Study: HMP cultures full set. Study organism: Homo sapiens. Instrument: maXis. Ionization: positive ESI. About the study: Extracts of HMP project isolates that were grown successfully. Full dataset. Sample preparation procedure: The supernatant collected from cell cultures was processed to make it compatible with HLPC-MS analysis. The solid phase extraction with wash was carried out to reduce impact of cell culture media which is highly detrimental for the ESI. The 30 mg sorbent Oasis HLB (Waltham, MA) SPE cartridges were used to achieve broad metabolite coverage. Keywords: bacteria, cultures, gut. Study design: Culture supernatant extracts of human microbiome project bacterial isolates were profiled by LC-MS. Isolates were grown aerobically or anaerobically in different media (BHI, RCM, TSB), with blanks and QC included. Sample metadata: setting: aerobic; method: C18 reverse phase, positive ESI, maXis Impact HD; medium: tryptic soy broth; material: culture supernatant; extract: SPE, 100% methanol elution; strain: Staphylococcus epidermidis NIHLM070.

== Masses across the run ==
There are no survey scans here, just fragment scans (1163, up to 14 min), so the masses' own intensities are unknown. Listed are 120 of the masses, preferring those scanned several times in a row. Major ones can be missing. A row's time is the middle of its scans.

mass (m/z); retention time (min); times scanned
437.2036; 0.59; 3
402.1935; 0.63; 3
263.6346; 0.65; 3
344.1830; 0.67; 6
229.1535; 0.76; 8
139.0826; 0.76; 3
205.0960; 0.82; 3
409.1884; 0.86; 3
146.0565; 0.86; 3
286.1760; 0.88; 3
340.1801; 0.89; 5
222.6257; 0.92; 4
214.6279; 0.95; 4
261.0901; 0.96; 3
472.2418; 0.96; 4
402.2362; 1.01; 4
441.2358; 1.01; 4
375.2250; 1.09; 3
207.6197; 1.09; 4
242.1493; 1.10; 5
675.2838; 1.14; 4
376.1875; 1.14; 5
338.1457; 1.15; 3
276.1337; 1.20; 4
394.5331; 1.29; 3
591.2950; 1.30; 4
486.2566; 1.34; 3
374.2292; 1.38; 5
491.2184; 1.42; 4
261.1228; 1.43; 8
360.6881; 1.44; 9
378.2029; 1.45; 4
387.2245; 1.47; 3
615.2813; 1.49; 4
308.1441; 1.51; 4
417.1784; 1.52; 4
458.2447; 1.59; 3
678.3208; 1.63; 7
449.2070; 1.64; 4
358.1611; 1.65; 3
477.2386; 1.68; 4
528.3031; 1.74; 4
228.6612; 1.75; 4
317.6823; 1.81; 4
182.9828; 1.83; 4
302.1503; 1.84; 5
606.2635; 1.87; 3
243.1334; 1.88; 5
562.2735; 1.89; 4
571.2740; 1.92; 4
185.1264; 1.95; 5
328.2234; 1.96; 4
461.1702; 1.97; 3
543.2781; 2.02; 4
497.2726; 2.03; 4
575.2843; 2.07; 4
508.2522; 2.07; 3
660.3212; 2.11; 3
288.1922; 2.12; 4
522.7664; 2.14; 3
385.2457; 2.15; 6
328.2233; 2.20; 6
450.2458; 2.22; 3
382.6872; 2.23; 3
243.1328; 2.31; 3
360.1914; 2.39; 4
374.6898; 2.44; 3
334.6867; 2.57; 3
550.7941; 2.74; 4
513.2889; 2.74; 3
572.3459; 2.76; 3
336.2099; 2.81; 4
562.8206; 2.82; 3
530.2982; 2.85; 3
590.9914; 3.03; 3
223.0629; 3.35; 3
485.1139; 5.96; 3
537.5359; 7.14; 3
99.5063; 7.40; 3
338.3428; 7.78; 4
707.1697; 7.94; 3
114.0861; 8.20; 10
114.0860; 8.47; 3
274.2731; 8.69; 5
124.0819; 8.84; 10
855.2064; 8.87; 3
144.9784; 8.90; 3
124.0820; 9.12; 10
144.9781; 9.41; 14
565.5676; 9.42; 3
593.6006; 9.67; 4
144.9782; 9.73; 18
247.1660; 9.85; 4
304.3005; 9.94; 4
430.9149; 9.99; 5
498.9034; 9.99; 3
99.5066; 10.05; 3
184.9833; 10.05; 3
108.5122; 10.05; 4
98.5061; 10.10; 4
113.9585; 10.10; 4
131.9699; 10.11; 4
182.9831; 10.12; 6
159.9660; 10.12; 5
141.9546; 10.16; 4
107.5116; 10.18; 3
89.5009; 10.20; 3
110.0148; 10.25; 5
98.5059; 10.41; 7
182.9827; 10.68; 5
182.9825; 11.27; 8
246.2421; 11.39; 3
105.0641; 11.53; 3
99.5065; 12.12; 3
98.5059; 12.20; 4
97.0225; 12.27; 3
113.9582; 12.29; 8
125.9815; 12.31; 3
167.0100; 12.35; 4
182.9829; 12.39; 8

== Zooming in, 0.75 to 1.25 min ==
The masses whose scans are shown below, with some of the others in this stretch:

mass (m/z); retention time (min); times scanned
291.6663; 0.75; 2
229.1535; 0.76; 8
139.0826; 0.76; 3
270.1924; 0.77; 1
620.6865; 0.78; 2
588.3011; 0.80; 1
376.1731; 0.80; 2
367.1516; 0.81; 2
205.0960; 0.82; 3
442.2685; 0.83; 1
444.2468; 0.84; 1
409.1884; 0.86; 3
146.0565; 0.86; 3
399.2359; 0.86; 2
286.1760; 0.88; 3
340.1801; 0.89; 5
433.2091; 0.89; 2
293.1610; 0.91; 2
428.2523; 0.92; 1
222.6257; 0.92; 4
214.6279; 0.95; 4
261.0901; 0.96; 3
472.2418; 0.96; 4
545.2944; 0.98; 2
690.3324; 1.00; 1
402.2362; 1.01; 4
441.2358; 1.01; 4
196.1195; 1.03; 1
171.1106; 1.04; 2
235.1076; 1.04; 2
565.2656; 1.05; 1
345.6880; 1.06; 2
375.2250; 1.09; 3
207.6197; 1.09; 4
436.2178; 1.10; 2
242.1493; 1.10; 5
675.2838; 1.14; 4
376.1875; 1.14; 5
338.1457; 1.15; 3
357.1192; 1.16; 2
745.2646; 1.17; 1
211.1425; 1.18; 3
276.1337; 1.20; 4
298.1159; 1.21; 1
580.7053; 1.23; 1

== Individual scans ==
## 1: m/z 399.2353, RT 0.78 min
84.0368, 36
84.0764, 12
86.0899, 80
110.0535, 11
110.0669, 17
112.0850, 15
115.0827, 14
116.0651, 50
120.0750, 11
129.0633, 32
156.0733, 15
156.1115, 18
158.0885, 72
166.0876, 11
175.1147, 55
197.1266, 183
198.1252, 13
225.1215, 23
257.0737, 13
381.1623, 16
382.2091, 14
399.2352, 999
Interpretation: Best ion formula, uncertain: C17H31N6O5+.

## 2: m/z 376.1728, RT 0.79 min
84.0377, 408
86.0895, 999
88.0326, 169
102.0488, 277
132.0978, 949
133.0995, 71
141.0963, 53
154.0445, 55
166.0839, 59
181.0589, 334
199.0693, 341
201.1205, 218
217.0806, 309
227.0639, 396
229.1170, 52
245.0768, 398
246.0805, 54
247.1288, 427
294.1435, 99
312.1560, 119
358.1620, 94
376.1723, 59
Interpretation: C15H26N3O8+; most likely C15H25N3O8 as [M+H]+. No structure assigned.

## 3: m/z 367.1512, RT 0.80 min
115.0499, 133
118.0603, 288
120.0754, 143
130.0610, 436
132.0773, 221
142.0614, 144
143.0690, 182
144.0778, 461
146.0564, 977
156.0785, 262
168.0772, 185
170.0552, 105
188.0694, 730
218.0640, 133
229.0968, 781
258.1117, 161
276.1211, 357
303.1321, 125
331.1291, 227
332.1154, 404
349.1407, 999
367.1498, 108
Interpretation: [M+H]+ of C17H22N2O7; best candidate, uncertain: 1-beta-D-Glucopyranosyl-L-tryptophan, NC(Cc1cn(C2OC(CO)C(O)C(O)C2O)c2ccccc12)C(=O)O. Estimated probability 0.68.
Peak formulas, by exact mass:
367.1498 C17H23N2O7+ (precursor)
349.1407 C17H21N2O6+ (loss of H2O)
331.1291 C17H19N2O5+ (loss of 2 H2O)
303.1321 C16H19N2O4+ (loss of CH2O2 + H2O)
276.1211 C15H18NO4+ (loss of C2H5NO3)
258.1117 C15H16NO3+
229.0968 C13H13N2O2+
218.0640 C8H12NO6+
188.0694 C11H10NO2+
168.0772 C9H12O3+•
143.0690 C7H11O3+
115.0499 C4H7N2O2+
Ranked candidates for C17H22N2O7 [M+H]+:
1-beta-D-Glucopyranosyl-L-tryptophan, NC(Cc1cn(C2OC(CO)C(O)C(O)C2O)c2ccccc12)C(=O)O 68%
Tryptophan 2-C-mannoside, NC(Cc1c(C2OC(CO)C(O)C(O)C2O)[nH]c2ccccc12)C(=O)O 9%
something else 23%

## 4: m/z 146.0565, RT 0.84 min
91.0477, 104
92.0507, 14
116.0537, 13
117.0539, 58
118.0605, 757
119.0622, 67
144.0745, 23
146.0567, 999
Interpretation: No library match. Ranked ion formulas (unconfirmed): C4H8N3O3+ 0.09. Mass differences fit CO to 118.0605. Fragments with one fitting formula: 117.0539 C5H9O3+.

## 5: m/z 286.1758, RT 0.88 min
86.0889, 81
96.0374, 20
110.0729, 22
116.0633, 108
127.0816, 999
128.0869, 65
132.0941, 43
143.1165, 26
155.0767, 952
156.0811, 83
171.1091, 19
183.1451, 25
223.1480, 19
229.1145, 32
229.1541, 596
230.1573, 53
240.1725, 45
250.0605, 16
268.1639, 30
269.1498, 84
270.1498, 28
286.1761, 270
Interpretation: Composition C13H24N3O4+; not identified further. This scan alone may not settle the call. Much of the strong signal is not assigned to this ion.

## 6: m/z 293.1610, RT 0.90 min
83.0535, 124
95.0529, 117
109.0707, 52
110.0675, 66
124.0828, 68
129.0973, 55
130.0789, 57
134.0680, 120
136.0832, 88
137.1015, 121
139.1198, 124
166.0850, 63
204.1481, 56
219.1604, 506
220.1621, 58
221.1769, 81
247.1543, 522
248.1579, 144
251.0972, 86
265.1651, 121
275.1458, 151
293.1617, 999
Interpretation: Composition C14H21N4O3+; not identified further. This scan alone may not settle the call. Estimated probability 0.95.
Peak formulas, by exact mass:
293.1617 C14H21N4O3+ (precursor)
265.1651 C13H21N4O2+ (loss of CO)
247.1543 C13H19N4O+ (loss of CH2O2)
221.1769 C12H21N4+ (loss of C2O3)
219.1604 C12H19N4+ (loss of C2H2O3)
204.1481 C12H18N3+ (loss of C2H3NO3)
166.0850 C9H12NO2+

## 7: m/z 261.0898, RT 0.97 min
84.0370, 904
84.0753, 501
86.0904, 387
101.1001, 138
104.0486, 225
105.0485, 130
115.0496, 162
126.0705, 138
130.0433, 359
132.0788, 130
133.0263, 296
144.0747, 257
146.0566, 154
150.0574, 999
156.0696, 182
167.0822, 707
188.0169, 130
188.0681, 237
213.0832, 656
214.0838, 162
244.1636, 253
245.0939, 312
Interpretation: Tentatively PyroGlu-Met, CSCCC(NC(=O)C1CCC(=O)N1)C(=O)O or a related isomer (C10H16N2O4S, [M+H]+).

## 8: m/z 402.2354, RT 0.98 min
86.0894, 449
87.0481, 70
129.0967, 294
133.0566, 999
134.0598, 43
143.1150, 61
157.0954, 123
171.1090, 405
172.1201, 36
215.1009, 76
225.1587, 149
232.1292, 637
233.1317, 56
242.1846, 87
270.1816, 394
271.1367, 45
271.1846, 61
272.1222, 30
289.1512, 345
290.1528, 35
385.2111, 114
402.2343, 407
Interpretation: C17H32N5O6+; most likely C17H31N5O6 as [M+H]+. No structure assigned.

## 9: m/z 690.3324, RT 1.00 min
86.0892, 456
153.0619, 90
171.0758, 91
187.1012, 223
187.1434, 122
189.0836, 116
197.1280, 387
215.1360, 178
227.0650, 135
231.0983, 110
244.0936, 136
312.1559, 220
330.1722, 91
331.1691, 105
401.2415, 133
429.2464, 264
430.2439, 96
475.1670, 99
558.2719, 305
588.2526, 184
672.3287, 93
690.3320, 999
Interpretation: C28H48N7O13+; most likely C28H47N7O13 as [M+H]+. No structure assigned. This scan alone may not settle the call. Estimated probability 0.85.
Peak formulas, by exact mass:
690.3320 C28H48N7O13+ (precursor)
475.1670 C18H27N4O11+
401.2415 C23H33N2O4+
227.0650 C9H11N2O5+
197.1280 C10H17N2O2+
187.1434 C9H19N2O2+
171.0758 C7H11N2O3+

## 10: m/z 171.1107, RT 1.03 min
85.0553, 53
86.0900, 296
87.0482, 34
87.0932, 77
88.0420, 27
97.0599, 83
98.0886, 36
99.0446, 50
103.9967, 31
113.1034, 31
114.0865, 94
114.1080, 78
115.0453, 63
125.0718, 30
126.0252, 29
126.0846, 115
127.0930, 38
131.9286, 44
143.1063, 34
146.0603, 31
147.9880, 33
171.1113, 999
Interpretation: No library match. No formula scored well. Fragments with one fitting formula: 125.0718 C6H9N2O+.

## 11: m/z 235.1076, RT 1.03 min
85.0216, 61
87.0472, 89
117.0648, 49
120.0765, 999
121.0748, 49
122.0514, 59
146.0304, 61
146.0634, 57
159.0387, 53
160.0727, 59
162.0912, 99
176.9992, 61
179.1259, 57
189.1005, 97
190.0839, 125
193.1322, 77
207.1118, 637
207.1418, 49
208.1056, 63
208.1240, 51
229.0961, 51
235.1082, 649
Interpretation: C12H15N2O3+; most likely C12H14N2O3 as [M+H]+. No structure assigned.

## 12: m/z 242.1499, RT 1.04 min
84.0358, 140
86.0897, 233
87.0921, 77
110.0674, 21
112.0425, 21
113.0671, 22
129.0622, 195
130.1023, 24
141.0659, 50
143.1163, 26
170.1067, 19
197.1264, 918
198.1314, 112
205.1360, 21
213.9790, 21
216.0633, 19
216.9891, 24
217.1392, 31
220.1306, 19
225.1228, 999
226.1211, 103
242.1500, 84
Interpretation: Tentatively CC(C)CC1NC(=O)C(CCC(N)=O)NC1=O or a related isomer (C11H19N3O3, [M+H]+). Estimated probability 0.63. Class: Carboxylic acids and derivatives. This scan alone may not settle the call.
Peak formulas, by exact mass:
242.1500 C11H20N3O3+ (precursor)
225.1228 C11H17N2O3+ (loss of NH3)
197.1264 C10H17N2O2+ (loss of CH3NO)
141.0659 C6H9N2O2+

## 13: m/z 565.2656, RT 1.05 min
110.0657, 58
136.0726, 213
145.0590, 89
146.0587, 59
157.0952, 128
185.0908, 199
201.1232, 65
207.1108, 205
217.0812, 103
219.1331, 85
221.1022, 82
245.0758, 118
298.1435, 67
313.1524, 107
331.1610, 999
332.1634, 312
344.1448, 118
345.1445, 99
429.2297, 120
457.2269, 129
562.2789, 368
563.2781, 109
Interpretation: Best ion formula, uncertain: C25H37N6O9+. This scan alone may not settle the call. Estimated probability 0.70.
Peak formulas, by exact mass:
457.2269 C20H33N4O8+
345.1445 C18H21N2O5+
344.1448 C14H22N3O7+
331.1610 C13H23N4O6+
298.1435 C18H20NO3+
201.1232 C9H17N2O3+
185.0908 C8H13N2O3+
146.0587 C9H8NO+

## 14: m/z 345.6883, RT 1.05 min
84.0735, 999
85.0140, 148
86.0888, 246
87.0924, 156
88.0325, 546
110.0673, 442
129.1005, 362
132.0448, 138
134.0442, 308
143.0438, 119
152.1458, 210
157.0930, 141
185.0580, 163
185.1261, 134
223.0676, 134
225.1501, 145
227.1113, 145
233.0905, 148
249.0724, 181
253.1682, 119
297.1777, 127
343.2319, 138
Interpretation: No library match. No formula scored well. Fragments with one fitting formula: 143.0438 C5H7N2O3+, 87.0924 C4H11N2+.

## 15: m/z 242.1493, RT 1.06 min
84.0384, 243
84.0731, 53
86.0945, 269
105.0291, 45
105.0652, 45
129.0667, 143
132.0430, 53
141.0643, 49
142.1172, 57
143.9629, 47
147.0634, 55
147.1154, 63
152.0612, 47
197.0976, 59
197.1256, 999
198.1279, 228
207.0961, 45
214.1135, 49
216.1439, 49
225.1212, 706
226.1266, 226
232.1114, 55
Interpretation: Composition C11H20N3O3+; not identified further. This scan alone may not settle the call. Much of the strong signal is not assigned to this ion.

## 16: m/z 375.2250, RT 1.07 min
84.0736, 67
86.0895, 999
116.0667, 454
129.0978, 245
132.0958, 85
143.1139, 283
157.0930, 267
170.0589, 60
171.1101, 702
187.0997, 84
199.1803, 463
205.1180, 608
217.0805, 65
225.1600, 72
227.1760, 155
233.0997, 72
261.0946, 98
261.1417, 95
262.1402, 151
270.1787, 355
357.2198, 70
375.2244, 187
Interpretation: Best ion formula, uncertain: C16H31N4O6+. This scan alone may not settle the call.

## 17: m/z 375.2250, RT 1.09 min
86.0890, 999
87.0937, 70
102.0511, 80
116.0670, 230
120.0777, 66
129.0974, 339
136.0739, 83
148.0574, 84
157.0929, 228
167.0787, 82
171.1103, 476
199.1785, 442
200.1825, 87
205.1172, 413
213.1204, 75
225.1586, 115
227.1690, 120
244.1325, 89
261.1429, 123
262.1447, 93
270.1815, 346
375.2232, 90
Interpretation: Best ion formula, uncertain: C16H31N4O6+. This scan alone may not settle the call.

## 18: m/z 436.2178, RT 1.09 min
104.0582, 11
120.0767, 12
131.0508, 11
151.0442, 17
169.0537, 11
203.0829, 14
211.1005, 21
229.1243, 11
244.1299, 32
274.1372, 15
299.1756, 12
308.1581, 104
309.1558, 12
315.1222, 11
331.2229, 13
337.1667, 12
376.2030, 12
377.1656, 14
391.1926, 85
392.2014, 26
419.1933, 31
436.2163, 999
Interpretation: Best ion formula, uncertain: C18H31N5NaO6+. This scan alone may not settle the call. Estimated probability 0.79.
Peak formulas, by exact mass:
436.2163 C18H31N5NaO6+ (precursor)
392.2014 C17H29N4NaO5+•
391.1926 C17H28N4NaO5+ (loss of CH3NO)
377.1656 C17H26N2NaO6+ (loss of CH5N3)
331.2229 C16H31N2O5+
120.0767 C3H10N3O2+

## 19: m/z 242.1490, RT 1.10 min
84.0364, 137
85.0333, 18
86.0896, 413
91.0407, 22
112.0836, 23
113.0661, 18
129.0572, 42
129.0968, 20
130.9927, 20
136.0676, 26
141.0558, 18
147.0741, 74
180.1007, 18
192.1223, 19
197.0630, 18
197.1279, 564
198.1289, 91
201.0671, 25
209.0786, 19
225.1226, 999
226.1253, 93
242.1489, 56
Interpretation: C11H20N3O3+; most likely C11H19N3O3 as [M+H]+. No structure assigned. Estimated probability 0.74.
Peak formulas, by exact mass:
242.1489 C11H20N3O3+ (precursor)
225.1226 C11H17N2O3+ (loss of NH3)
197.1279 C10H17N2O2+ (loss of CH3NO)

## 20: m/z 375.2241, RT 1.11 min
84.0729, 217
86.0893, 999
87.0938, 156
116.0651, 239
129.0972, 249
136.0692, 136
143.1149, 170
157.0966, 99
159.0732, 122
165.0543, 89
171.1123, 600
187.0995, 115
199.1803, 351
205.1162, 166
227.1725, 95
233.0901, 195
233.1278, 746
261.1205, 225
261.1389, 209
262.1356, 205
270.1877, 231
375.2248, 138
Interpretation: Composition C16H31N4O6+; not identified further. This scan alone may not settle the call.

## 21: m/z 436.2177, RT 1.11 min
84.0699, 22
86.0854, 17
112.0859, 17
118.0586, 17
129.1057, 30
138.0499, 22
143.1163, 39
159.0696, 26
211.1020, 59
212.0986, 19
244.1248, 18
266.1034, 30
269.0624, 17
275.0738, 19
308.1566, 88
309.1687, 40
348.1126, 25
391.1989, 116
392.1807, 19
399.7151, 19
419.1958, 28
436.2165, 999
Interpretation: Best ion formula, uncertain: C18H31N5NaO6+. This scan alone may not settle the call. Estimated probability 0.79.
Peak formulas, by exact mass:
436.2165 C18H31N5NaO6+ (precursor)
392.1807 C17H27N3NaO6+ (loss of CH4N2)
275.0738 C10H12N4NaO4+
266.1034 C13H16NO5+
211.1020 C5H15N4O5+
112.0859 C5H10N3+

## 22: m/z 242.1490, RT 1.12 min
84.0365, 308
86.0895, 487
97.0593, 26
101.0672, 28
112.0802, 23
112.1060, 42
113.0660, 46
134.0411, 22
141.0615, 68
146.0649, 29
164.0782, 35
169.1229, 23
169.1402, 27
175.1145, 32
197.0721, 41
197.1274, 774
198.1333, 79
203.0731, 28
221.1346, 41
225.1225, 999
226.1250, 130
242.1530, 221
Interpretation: C11H20N3O3+; most likely C11H19N3O3 as [M+H]+. No structure assigned. Estimated probability 0.74.
Peak formulas, by exact mass:
225.1225 C11H17N2O3+ (loss of NH3)
197.1274 C10H17N2O2+ (loss of CH3NO)

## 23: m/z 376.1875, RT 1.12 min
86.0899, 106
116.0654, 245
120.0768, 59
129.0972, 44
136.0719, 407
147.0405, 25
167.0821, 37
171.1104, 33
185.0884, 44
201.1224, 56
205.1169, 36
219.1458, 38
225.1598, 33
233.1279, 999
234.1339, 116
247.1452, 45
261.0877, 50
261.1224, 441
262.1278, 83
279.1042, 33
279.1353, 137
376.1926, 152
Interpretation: [M+H]+ of C19H25N3O5; probably Pro-Tyr-Pro, O=C(NC(Cc1ccc(O)cc1)C(=O)N1CCCC1C(=O)O)C1CCCN1 or a near isomer. Estimated probability 0.72.
Peak formulas, by exact mass:
279.1353 C17H17N3O+•
261.1224 C14H17N2O3+
261.0877 C13H13N2O4+
247.1452 C14H19N2O2+
233.1279 C13H17N2O2+
201.1224 C9H17N2O3+
136.0719 C3H10N3O3+
120.0768 C3H10N3O2+

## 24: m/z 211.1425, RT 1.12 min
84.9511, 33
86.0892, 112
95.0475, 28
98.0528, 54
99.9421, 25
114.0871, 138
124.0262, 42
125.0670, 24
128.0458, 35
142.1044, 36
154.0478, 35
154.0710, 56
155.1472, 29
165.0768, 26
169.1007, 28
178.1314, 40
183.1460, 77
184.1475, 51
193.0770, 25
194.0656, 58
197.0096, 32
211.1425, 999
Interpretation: Best ion formula, uncertain: C11H19N2O2+. This scan alone may not settle the call.

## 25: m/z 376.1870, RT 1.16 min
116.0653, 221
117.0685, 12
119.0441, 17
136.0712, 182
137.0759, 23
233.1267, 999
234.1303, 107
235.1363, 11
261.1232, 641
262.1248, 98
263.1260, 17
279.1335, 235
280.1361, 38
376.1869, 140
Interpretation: [M+H]+ of C19H25N3O5; probably Pro-Tyr-Pro, O=C(NC(Cc1ccc(O)cc1)C(=O)N1CCCC1C(=O)O)C1CCCN1 or a near isomer. Estimated probability 0.74.
Peak formulas, by exact mass:
376.1869 C19H26N3O5+ (precursor)
279.1335 C14H19N2O4+ (loss of C5H7NO)
261.1232 C14H17N2O3+
233.1267 C13H17N2O2+
136.0712 C3H10N3O3+

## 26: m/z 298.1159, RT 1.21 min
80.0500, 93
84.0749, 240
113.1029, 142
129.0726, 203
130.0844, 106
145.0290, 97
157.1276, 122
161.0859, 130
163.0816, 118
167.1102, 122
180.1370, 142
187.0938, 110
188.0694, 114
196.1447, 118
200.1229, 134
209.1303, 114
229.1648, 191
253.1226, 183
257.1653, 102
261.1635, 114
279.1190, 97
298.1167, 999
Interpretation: Composition C14H17N3NaO3+; not identified further. This ion alone may not settle the call. Much of the strong signal is not assigned to this ion.

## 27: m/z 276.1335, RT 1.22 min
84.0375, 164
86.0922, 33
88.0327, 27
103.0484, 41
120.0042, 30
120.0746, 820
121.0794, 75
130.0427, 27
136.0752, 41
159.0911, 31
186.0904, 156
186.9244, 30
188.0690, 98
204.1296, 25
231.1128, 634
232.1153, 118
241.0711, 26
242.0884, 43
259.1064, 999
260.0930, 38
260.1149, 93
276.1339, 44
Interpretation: Best ion formula, uncertain: C14H18N3O3+. Estimated probability 0.54.
Peak formulas, by exact mass:
276.1339 C14H18N3O3+ (precursor)
259.1064 C14H15N2O3+ (loss of NH3)
231.1128 C13H15N2O2+ (loss of CH3NO)
188.0690 C11H10NO2+ (loss of C3H8N2O)
186.0904 C12H12NO+ (loss of C2H6N2O2)
136.0752 C8H10NO+
Ranked candidates for C14H17N3O3 [M+H]+:
Cyclo(S-Phe-S-Gln), NC(=O)CCC1NC(=O)C(Cc2ccccc2)NC1=O 45%
something else 55%

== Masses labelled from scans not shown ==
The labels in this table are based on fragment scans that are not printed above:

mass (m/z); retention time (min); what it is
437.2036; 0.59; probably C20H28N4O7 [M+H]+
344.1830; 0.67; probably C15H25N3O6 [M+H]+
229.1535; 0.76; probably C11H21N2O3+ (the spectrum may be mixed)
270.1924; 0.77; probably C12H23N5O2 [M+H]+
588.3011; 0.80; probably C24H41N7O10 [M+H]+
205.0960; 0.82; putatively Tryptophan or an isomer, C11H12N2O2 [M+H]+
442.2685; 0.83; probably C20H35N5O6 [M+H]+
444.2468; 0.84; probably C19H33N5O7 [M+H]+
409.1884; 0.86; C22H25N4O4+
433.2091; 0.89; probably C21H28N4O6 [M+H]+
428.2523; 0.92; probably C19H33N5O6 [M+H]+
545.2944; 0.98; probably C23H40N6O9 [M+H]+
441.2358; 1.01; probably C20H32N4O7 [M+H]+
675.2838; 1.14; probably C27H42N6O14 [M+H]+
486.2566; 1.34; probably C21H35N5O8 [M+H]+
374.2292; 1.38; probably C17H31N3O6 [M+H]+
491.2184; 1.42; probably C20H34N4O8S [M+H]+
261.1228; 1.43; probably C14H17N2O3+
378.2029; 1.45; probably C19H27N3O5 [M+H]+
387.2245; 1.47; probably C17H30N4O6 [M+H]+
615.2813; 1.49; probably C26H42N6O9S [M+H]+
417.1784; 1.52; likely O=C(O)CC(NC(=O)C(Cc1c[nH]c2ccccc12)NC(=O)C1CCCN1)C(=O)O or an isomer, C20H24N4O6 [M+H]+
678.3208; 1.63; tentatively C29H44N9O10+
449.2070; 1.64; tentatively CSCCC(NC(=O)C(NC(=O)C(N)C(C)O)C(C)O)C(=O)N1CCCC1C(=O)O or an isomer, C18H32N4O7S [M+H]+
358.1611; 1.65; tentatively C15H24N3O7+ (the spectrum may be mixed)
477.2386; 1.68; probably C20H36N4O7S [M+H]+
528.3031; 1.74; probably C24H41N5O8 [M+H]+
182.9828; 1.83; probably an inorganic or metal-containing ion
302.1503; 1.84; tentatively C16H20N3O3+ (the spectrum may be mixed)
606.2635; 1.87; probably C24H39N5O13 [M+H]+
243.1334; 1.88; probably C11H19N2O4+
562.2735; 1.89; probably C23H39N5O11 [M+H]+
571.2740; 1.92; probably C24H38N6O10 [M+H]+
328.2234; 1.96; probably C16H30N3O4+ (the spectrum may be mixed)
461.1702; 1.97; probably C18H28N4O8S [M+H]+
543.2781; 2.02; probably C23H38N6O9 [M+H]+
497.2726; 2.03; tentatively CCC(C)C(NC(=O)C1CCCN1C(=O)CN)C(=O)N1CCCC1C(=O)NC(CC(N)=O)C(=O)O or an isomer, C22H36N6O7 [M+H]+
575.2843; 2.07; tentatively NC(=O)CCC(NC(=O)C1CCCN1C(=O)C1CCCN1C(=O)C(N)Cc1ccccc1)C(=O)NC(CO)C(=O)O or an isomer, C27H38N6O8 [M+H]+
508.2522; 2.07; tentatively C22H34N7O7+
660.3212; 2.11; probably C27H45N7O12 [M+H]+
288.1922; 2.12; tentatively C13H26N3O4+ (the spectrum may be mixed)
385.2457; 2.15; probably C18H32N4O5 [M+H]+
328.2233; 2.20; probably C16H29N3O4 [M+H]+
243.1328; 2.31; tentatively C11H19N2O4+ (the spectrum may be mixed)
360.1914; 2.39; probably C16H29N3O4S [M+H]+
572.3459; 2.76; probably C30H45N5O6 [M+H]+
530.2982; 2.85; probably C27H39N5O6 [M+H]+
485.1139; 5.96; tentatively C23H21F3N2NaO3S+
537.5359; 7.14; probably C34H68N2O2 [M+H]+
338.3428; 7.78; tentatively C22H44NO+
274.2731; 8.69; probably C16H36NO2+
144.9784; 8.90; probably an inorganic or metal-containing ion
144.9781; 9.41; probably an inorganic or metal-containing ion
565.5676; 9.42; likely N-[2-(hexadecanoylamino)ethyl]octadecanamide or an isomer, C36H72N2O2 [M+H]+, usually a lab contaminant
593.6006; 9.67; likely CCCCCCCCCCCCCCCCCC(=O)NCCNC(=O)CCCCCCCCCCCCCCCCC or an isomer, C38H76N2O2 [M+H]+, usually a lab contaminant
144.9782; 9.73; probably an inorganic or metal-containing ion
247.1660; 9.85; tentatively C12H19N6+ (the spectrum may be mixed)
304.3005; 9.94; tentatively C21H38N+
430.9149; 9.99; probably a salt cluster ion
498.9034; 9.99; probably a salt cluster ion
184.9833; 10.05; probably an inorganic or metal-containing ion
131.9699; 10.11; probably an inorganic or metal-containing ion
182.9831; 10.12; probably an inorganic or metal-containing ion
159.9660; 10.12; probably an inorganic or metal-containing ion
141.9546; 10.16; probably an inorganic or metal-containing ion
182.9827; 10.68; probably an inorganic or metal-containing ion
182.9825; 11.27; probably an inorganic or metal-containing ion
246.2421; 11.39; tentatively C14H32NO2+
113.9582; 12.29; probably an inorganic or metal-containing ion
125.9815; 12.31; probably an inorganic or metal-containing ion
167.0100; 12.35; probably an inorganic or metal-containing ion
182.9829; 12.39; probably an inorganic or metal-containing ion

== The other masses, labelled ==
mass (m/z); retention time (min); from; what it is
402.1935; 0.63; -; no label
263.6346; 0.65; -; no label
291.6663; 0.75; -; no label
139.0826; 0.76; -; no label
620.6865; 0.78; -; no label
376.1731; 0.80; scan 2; probably C15H25N3O8 [M+H]+
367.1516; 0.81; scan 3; tentatively 1-beta-D-Glucopyranosyl-L-tryptophan, C17H22N2O7 [M+H]+
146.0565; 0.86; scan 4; no label
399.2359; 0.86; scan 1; tentatively C17H31N6O5+
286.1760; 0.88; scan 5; probably C13H24N3O4+ (the spectrum may be mixed)
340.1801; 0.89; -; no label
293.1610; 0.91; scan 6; probably C14H21N4O3+
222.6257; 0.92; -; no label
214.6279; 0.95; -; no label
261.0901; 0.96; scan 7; tentatively PyroGlu-Met or an isomer, C10H16N2O4S [M+H]+
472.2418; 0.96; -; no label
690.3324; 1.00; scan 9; probably C28H47N7O13 [M+H]+
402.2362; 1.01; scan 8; probably C17H31N5O6 [M+H]+
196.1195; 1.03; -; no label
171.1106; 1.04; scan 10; no label
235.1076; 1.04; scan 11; probably C12H14N2O3 [M+H]+
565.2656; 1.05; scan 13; tentatively C25H37N6O9+
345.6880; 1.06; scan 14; no label
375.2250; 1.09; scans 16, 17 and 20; tentatively C16H31N4O6+
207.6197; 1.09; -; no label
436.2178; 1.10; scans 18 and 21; tentatively C18H31N5NaO6+
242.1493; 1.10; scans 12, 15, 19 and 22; tentatively CC(C)CC1NC(=O)C(CCC(N)=O)NC1=O or an isomer, C11H19N3O3 [M+H]+
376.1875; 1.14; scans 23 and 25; likely Pro-Tyr-Pro or an isomer, C19H25N3O5 [M+H]+
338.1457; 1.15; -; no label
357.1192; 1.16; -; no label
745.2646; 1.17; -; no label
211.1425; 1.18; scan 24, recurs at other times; tentatively C11H19N2O2+ (perhaps background, or a peak's tail)
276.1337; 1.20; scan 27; tentatively C14H18N3O3+
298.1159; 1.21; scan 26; probably C14H17N3NaO3+ (the spectrum may be mixed)
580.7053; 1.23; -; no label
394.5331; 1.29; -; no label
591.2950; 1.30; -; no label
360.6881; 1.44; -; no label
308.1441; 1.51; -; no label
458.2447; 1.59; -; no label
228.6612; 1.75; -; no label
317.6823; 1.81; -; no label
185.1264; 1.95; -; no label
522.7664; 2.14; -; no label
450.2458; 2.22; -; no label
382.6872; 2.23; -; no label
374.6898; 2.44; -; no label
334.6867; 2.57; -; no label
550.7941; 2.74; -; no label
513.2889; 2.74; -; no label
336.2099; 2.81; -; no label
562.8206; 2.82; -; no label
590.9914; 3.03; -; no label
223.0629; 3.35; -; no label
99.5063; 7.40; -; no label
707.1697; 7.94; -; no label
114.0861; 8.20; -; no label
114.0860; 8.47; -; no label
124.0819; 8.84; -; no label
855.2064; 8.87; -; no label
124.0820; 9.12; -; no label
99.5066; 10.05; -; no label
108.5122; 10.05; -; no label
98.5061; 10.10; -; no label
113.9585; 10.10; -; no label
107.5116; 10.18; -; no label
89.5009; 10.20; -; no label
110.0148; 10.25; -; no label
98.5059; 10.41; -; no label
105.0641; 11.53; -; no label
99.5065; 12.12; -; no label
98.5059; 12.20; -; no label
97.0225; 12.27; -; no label